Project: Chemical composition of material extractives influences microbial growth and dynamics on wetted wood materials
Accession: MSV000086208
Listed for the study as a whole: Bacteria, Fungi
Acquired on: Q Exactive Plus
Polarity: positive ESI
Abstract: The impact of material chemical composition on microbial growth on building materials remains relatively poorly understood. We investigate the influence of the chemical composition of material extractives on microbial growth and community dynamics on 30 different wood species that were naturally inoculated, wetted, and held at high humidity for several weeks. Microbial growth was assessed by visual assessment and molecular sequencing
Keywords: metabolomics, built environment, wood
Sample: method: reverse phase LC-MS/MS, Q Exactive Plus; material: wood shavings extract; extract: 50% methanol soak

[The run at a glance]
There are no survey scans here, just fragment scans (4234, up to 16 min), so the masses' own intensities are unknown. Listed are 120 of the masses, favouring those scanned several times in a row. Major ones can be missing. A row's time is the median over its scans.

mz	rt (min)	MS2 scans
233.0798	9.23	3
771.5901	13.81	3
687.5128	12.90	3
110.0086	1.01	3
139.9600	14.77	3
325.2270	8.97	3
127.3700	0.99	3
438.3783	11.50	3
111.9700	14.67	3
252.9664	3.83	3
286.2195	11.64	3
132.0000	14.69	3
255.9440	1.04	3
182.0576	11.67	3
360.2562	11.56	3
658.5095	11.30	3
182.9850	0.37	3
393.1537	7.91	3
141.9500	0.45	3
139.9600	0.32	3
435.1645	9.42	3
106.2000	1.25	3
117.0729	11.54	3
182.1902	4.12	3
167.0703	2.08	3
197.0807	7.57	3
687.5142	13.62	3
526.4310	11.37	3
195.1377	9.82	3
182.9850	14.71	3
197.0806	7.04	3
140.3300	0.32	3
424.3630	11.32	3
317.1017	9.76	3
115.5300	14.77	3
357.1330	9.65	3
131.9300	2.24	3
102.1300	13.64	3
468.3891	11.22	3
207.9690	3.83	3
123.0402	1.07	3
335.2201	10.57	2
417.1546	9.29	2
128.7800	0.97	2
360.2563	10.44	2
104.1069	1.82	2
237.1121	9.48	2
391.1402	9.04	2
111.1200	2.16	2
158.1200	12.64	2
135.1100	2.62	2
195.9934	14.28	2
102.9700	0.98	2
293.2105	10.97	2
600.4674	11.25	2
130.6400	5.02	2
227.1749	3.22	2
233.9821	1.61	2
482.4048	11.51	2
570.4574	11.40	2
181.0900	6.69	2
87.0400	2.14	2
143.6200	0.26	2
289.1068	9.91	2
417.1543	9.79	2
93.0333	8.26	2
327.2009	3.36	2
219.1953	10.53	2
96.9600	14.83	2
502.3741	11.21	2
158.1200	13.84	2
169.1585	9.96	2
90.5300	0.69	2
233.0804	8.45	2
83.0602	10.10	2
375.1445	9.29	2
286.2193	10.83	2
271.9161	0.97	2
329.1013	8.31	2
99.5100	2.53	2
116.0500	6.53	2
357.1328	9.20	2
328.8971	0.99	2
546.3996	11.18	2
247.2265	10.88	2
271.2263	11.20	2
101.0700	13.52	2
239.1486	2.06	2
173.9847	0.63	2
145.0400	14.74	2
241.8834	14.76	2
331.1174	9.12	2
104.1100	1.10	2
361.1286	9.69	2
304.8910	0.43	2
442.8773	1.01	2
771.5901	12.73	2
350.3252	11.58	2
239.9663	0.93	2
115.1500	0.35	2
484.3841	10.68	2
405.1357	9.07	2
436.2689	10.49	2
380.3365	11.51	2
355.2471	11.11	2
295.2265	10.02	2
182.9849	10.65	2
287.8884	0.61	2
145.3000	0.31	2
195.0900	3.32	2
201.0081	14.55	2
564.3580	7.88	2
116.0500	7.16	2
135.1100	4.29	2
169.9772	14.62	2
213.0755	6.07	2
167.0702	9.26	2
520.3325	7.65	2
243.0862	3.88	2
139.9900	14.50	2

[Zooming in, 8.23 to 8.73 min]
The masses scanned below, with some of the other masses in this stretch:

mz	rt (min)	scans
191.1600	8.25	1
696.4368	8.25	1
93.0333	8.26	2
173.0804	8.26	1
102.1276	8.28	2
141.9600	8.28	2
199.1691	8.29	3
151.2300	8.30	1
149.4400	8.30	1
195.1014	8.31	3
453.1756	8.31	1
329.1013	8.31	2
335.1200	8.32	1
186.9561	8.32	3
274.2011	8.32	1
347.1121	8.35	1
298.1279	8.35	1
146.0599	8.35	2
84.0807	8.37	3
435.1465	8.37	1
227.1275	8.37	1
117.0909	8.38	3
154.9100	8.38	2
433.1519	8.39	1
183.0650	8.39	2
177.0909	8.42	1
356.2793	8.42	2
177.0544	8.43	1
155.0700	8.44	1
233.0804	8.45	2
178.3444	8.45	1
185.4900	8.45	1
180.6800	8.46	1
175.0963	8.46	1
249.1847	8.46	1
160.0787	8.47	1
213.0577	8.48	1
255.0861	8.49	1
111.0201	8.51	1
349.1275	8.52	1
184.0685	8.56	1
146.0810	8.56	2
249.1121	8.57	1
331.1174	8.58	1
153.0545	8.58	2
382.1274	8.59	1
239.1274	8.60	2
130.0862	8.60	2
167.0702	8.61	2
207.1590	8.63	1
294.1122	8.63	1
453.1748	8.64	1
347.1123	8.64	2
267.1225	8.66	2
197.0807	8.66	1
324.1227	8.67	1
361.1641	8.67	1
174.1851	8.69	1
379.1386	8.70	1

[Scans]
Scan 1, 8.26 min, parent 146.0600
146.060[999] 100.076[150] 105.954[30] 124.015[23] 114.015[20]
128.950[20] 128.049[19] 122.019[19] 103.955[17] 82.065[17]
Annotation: Ion formula probably C9H8NO+. This scan alone may not settle the call.

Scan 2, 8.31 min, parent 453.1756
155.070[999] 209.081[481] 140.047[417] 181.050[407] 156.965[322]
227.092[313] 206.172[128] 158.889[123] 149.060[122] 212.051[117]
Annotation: Composition C22H29O10+; not identified further. Likely class: Organooxygen compounds.
Annotated peaks: m/z 227.092 C11H15O5+; m/z 209.081 C11H13O4+; m/z 181.050 C9H9O4+; m/z 155.070 C8H11O3+; m/z 149.060 C9H9O2+

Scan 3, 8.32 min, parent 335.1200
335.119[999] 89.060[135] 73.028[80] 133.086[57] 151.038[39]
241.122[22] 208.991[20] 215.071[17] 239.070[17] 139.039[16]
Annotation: Fragments with one fitting formula: 89.060 C4H9O2+, 73.028 C3H5O2+. Possible markers: 89.060 (polyethylene glycol unit).

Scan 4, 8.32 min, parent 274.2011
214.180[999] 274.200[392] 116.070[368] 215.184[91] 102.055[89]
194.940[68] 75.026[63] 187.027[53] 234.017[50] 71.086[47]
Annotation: Ion C14H28NO4+, likely [M+H]+ of C14H27NO4; structure open. Likely class: Carboxylic acids and derivatives.
Annotated peaks: m/z 274.200 precursor; m/z 214.180 C12H24NO2+; m/z 116.070 C5H10NO2+; m/z 102.055 C4H8NO2+; m/z 71.086 C5H11+
Ranked candidates for C14H27NO4 [M+H]+: 3-[2-carboxyethyl(octyl)amino]propanoic acid, CCCCCCCCN(CCC(=O)O)CCC(=O)O 36%; 3-[2-carboxyethyl(2-ethylhexyl)amino]propanoic acid, CCCCC(CC)CN(CCC(=O)O)CCC(=O)O 18%; none of these 46%

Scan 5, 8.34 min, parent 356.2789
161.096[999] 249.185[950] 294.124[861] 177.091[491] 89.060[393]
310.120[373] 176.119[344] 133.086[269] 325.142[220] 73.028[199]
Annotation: Ion formula probably C20H38NO4+.
Annotated peaks: m/z 177.091 C11H13O2+; m/z 161.096 C11H13O+; m/z 73.028 C3H5O2+

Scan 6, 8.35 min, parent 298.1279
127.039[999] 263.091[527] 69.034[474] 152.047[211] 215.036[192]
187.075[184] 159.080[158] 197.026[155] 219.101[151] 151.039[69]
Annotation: Ion C14H20NO6+, likely [M+NH4]+ of C14H16O6; structure open.
Annotated peaks: m/z 263.091 C14H15O5+; m/z 219.101 C13H15O3+; m/z 187.075 C12H11O2+; m/z 159.080 C11H11O+; m/z 151.039 C8H7O3+; m/z 127.039 C6H7O3+; m/z 69.034 C4H5O+

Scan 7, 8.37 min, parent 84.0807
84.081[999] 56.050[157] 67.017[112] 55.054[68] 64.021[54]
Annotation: Ion C5H10N+, likely [M+H]+ of C5H9N; structure open.
Annotated peaks: m/z 84.081 precursor; m/z 56.050 C3H6N+; m/z 55.054 C4H7+
Ranked candidates for C5H9N [M+H]+: Pentanenitrile, CCCCC#N 18%; 2-methyl-1-azabicyclo[1.1.1]pentane, CC1C2CN1C2 16%; 1-cyclopropylaziridine, C1CC1N1CC1 11%; none of these 55%

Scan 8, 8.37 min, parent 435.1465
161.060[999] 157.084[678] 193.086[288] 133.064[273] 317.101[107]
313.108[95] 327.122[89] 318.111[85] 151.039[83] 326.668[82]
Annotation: Ion formula probably C22H25O9+. The selected precursor is its M+2 isotope peak.

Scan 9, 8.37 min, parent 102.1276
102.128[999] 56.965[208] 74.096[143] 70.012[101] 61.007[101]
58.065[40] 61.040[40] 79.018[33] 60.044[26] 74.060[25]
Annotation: Composition C6H16N+; not identified further.

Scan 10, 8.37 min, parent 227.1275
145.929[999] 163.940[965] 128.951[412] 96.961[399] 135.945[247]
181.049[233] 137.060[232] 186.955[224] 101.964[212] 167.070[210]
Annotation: Likely inorganic or metal-containing ion.

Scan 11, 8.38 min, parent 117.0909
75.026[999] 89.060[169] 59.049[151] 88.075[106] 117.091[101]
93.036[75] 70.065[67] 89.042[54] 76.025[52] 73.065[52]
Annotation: Composition C6H13O2+; not identified further. This scan alone may not settle the call. Some main peaks are unassigned, so the spectrum may be mixed.

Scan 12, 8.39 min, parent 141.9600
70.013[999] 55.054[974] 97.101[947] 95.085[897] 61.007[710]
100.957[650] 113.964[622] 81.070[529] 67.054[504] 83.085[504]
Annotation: No annotation.

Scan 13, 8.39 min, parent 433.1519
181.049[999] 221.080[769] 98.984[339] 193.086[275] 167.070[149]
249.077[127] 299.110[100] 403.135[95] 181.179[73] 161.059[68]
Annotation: Ion formula probably C22H25O9+.
Annotated peaks: m/z 403.135 C21H23O8+; m/z 299.110 C14H19O7+; m/z 249.077 C13H13O5+; m/z 221.080 C12H13O4+; m/z 193.086 C11H13O3+; m/z 181.049 C9H9O4+; m/z 167.070 C9H11O3+; m/z 161.059 C10H9O2+

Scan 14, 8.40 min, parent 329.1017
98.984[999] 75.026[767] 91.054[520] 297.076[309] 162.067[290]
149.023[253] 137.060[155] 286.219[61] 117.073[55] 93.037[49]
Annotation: Ion formula probably C18H17O6+. This scan alone may not settle the call. Some main peaks are unassigned, so the spectrum may be mixed.

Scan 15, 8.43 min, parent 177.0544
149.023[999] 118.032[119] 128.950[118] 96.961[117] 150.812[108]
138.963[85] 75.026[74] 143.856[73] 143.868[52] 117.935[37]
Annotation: [M+H-H2O]+ of C10H10O4; probably Monoethyl phthalate, CCOC(=O)c1ccccc1C(=O)O or a near isomer.
Annotated peaks: m/z 149.023 C8H5O3+
Ranked candidates for C10H10O4 [M+H-H2O]+: Monoethyl phthalate, CCOC(=O)c1ccccc1C(=O)O 18%; none of these 82%

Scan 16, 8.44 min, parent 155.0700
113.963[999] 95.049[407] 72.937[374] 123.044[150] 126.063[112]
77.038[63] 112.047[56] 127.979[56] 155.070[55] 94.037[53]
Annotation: Composition C8H11O3+; not identified further. Possibly formed in the source. Some main peaks are unassigned, so the spectrum may be mixed.

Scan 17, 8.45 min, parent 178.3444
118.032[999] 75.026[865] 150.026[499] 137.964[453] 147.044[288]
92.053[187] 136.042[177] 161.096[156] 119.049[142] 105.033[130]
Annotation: Unassigned.

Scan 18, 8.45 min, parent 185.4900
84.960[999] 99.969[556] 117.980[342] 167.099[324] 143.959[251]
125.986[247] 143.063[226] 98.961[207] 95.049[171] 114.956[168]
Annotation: No annotation.

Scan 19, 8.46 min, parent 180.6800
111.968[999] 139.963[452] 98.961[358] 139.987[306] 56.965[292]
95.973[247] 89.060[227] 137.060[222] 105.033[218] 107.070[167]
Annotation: Not annotated.

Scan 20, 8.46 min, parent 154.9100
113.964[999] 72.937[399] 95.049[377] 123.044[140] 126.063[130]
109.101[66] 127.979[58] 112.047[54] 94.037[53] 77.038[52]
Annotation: No confident match or formula.

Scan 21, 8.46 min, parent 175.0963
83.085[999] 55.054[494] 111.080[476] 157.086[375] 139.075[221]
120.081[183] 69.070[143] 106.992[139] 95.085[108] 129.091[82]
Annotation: Level 3: C8H14O4 | [M+H]+ | Suberic acid or isomer | O=C(O)CCCCCCC(=O)O Lipid shorthand: FA 8:1;O2. Class: Lipids and lipid-like molecules > Fatty Acyls.
Annotated peaks: m/z 157.086 C8H13O3+; m/z 139.075 C8H11O2+; m/z 129.091 C7H13O2+; m/z 111.080 C7H11O+; m/z 95.085 C7H11+; m/z 83.085 C6H11+; m/z 69.070 C5H9+; m/z 55.054 C4H7+

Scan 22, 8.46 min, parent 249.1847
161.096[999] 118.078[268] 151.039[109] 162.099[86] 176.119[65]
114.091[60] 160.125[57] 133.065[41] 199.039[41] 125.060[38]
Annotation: Composition C16H25O2+; not identified further. Possibly formed in the source.
Annotated peaks: m/z 161.096 C11H13O+; m/z 133.065 C9H9O+

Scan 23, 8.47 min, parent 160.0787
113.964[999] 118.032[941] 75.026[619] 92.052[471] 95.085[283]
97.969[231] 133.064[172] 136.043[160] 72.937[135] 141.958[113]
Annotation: Mass differences fit C3H6 to 118.032. Fragments with one fitting formula: 95.085 C7H11+.

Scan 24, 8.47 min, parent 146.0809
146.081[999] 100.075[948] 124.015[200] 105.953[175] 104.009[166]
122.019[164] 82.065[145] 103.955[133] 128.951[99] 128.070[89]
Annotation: Ion C6H12NO3+, likely [M+H]+ of C6H11NO3; structure open. Likely class: Carboxylic acids and derivatives.
Annotated peaks: m/z 146.081 precursor; m/z 128.070 C6H10NO2+; m/z 100.075 C5H10NO+; m/z 82.065 C5H8N+
Ranked candidates for C6H11NO3 [M+H]+: CN1CC(O)CC1C(=O)O 5%; O=C(O)C1CCC(O)CN1 5%; O=C(O)C1CC(O)CCN1 3%; none of these 87%

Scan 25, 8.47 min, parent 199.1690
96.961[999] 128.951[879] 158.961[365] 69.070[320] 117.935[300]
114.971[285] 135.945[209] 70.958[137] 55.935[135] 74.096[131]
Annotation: Ion formula probably C12H23O2+. Some main peaks are unassigned, so the spectrum may be mixed.

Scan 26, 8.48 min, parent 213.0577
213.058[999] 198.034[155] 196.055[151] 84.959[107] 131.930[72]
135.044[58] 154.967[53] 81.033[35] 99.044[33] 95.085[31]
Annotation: Ion C10H13O3S+, likely [M+H]+ of C10H12O3S; structure open.
Annotated peaks: m/z 213.058 precursor; m/z 135.044 C8H7O2+; m/z 99.044 C5H7O2+; m/z 95.085 C7H11+; m/z 81.033 C5H5O+
Ranked candidates for C10H12O3S [M+H]+: 2-methoxy-4-(2-methylsulfinylethenyl)phenol, COc1cc(C=CS(C)=O)ccc1O 6%; COc1ccc(C=C[S+](C)[O-])cc1O (in silico) 5%; none of these 89%

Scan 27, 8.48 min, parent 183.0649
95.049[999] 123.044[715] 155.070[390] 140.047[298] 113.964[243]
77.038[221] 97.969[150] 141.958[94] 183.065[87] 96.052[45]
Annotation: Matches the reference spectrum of Syringaldehyde. Formula C9H10O4, ion [M+H]+, structure COc1cc(C=O)cc(OC)c1O. (Phenols).
Annotated peaks: m/z 183.065 precursor; m/z 155.070 C8H11O3+; m/z 123.044 C7H7O2+; m/z 95.049 C6H7O+; m/z 77.038 C6H5+ phenyl

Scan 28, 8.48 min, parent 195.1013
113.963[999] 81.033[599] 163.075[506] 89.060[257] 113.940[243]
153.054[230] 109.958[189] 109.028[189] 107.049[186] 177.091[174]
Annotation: Ion C11H15O3+, likely [M+H]+ of C11H14O3; structure open.

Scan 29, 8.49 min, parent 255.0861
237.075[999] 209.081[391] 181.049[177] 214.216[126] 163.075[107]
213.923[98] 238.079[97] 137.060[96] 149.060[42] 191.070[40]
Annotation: Ion C12H15O6+, likely [M+H]+ of C12H14O6; structure open.
Annotated peaks: m/z 237.075 C12H13O5+; m/z 209.081 C11H13O4+; m/z 191.070 C11H11O3+; m/z 181.049 C9H9O4+; m/z 163.075 C10H11O2+; m/z 149.060 C9H9O2+; m/z 137.060 C8H9O2+

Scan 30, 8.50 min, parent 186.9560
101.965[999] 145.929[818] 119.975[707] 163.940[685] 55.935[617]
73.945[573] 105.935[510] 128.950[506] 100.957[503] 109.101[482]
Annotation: Likely inorganic or metal-containing ion.

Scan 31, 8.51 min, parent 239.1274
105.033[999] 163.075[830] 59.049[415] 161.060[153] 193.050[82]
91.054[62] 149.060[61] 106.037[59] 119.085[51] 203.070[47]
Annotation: Ion C13H19O4+, likely [M+H]+ of C13H18O4; structure open.
Annotated peaks: m/z 163.075 C10H11O2+; m/z 161.060 C10H9O2+; m/z 149.060 C9H9O2+; m/z 119.085 C9H11+; m/z 105.033 C7H5O+; m/z 91.054 C7H7+; m/z 59.049 C3H7O+
Ranked candidates for C13H18O4 [M+H]+: 2-[2-(2-methoxyethoxy)ethoxy]-1-phenylethanone, COCCOCCOCC(=O)c1ccccc1 14%; 1-(2-hydroxypropoxy)propan-2-yl benzoate, CC(O)COCC(C)OC(=O)c1ccccc1 9%; none of these 77%

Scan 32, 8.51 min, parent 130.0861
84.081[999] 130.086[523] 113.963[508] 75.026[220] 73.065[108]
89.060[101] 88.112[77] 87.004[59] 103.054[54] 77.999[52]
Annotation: Ion C6H12NO2+, likely [M+H]+ of C6H11NO2; structure open.
Annotated peaks: m/z 130.086 precursor; m/z 89.060 C4H9O2+; m/z 84.081 C5H10N+; m/z 73.065 C4H9O+
Ranked candidates for C6H11NO2 [M+H]+: Pipecolic acid, O=C(O)C1CCCCN1 11%; cycloleucine, NC1(C(=O)O)CCCC1 4%; none of these 85%

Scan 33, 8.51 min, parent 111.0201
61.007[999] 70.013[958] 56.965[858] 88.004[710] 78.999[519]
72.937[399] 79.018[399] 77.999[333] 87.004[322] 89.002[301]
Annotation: No confident match or formula.

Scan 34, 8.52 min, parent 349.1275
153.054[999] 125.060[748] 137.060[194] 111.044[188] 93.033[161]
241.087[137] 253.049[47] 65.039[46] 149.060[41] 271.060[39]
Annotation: Ion C18H21O7+, likely [M+H]+ of C18H20O7; structure open.
Annotated peaks: m/z 253.049 C15H9O4+; m/z 241.087 C15H13O3+; m/z 153.054 C8H9O3+; m/z 149.060 C9H9O2+; m/z 137.060 C8H9O2+; m/z 125.060 C7H9O2+; m/z 111.044 C6H7O2+; m/z 93.033 C6H5O+; m/z 65.039 C5H5+
Ranked candidates for C18H20O7 [M+H]+: COc1cc(C(O)C(CO)Oc2ccc(C=O)cc2OC)ccc1O 16%; COc1cc(C2Oc3cc(CO)cc(OC)c3OC2CO)ccc1O 5%; none of these 79%

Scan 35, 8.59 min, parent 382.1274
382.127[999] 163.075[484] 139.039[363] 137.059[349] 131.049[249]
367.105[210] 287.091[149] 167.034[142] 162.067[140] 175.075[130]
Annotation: Ion formula probably C21H20NO6+.
Annotated peaks: m/z 382.127 precursor; m/z 287.091 C16H15O5+; m/z 175.075 C11H11O2+; m/z 167.034 C8H7O4+; m/z 163.075 C10H11O2+; m/z 139.039 C7H7O3+; m/z 137.059 C8H9O2+; m/z 131.049 C9H7O+

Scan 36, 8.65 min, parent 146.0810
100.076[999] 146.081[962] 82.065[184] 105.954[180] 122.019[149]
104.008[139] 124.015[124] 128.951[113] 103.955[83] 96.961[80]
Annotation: Ion C6H12NO3+, likely [M+H]+ of C6H11NO3; structure open. Likely class: Carboxylic acids and derivatives.
Annotated peaks: m/z 146.081 precursor; m/z 100.076 C5H10NO+; m/z 82.065 C5H8N+
Ranked candidates for C6H11NO3 [M+H]+: CN1CC(O)CC1C(=O)O 5%; O=C(O)C1CCC(O)CN1 5%; O=C(O)C1CC(O)CCN1 3%; none of these 87%

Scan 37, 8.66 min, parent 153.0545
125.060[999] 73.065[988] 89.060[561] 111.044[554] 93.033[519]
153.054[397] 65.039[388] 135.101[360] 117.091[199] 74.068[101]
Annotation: Composition C8H9O3+; not identified further.
Annotated peaks: m/z 153.054 precursor; m/z 125.060 C7H9O2+; m/z 111.044 C6H7O2+; m/z 93.033 C6H5O+; m/z 65.039 C5H5+

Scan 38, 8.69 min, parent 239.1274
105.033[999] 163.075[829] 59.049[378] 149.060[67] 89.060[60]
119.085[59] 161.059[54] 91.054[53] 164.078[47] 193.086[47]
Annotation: Ion C13H19O4+, likely [M+H]+ of C13H18O4; structure open.
Annotated peaks: m/z 193.086 C11H13O3+; m/z 163.075 C10H11O2+; m/z 161.059 C10H9O2+; m/z 149.060 C9H9O2+; m/z 119.085 C9H11+; m/z 105.033 C7H5O+; m/z 91.054 C7H7+; m/z 89.060 C4H9O2+; m/z 59.049 C3H7O+
Ranked candidates for C13H18O4 [M+H]+: 2-[2-(2-methoxyethoxy)ethoxy]-1-phenylethanone, COCCOCCOCC(=O)c1ccccc1 14%; 1-(2-hydroxypropoxy)propan-2-yl benzoate, CC(O)COCC(C)OC(=O)c1ccccc1 9%; none of these 77%

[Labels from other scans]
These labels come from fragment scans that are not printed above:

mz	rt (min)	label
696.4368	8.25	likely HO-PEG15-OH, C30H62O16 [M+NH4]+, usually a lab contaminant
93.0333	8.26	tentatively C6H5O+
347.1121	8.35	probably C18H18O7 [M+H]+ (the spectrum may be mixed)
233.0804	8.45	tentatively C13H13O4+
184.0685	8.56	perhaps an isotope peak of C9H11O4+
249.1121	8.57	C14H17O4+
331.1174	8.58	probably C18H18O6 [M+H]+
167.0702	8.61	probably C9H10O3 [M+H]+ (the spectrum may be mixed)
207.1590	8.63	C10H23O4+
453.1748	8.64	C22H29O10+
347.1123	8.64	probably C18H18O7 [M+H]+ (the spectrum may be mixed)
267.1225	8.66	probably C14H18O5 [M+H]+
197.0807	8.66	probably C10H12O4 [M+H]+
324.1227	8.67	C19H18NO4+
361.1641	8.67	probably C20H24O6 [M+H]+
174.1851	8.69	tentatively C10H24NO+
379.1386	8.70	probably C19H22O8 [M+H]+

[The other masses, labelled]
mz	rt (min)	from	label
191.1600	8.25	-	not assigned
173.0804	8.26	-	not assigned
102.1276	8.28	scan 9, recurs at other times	probably C6H16N+ (perhaps background, or a peak's tail)
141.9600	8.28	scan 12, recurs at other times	not assigned (perhaps background, or a peak's tail)
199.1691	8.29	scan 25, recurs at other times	tentatively C12H23O2+ (the spectrum may be mixed) (perhaps background, or a peak's tail)
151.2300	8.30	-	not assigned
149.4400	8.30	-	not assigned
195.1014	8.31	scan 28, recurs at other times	probably C11H14O3 [M+H]+ (perhaps background, or a peak's tail)
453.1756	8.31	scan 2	C22H29O10+
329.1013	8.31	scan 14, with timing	probably [M+H-H2O]+ of the molecule that gives 347.1121 (C18H18O7)
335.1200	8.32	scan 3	not assigned
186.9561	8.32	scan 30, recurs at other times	probably an inorganic or metal-containing ion (perhaps background, or a peak's tail)
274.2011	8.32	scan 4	probably C14H27NO4 [M+H]+
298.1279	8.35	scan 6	probably C14H16O6 [M+NH4]+
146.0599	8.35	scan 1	tentatively C9H8NO+
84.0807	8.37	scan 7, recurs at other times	probably C5H9N [M+H]+ (perhaps background, or a peak's tail)
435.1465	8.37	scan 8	perhaps an isotope peak of C22H25O9+
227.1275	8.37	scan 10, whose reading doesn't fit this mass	not assigned
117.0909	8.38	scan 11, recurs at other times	probably C6H13O2+ (the spectrum may be mixed) (perhaps background, or a peak's tail)
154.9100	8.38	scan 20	not assigned
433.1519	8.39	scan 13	tentatively C22H25O9+
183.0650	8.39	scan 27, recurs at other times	putatively Syringaldehyde, C9H10O4 [M+H]+ (perhaps background, or a peak's tail)
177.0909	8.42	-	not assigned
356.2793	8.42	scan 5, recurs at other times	tentatively C20H38NO4+ (perhaps background, or a peak's tail)
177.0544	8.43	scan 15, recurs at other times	likely Monoethyl phthalate or an isomer, C10H10O4 [M+H-H2O]+, usually a lab contaminant (perhaps background, or a peak's tail)
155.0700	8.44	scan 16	probably C8H11O3+ (the spectrum may be mixed)
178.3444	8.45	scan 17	not assigned
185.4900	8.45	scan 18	not assigned
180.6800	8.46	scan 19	not assigned
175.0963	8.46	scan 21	tentatively Suberic acid or an isomer, C8H14O4 [M+H]+
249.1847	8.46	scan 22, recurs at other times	C16H25O2+ (perhaps background, or a peak's tail)
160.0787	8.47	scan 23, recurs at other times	not assigned (perhaps background, or a peak's tail)
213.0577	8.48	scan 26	probably C10H12O3S [M+H]+
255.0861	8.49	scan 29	probably C12H14O6 [M+H]+
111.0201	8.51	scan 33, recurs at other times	not assigned (perhaps background, or a peak's tail)
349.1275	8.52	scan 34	probably C18H20O7 [M+H]+
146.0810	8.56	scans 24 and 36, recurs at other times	probably C6H11NO3 [M+H]+ (perhaps background, or a peak's tail)
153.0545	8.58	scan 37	C8H9O3+
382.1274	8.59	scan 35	tentatively C21H20NO6+
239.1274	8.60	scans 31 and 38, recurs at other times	probably C13H18O4 [M+H]+ (perhaps background, or a peak's tail)
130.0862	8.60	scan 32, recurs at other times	probably C6H11NO2 [M+H]+ (perhaps background, or a peak's tail)
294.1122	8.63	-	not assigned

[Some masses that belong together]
- At 8.35 min, 2 masses probably come from one molecule, C18H18O7: 347.1121 [M+H]+ and 329.1013 [M+H-H2O]+.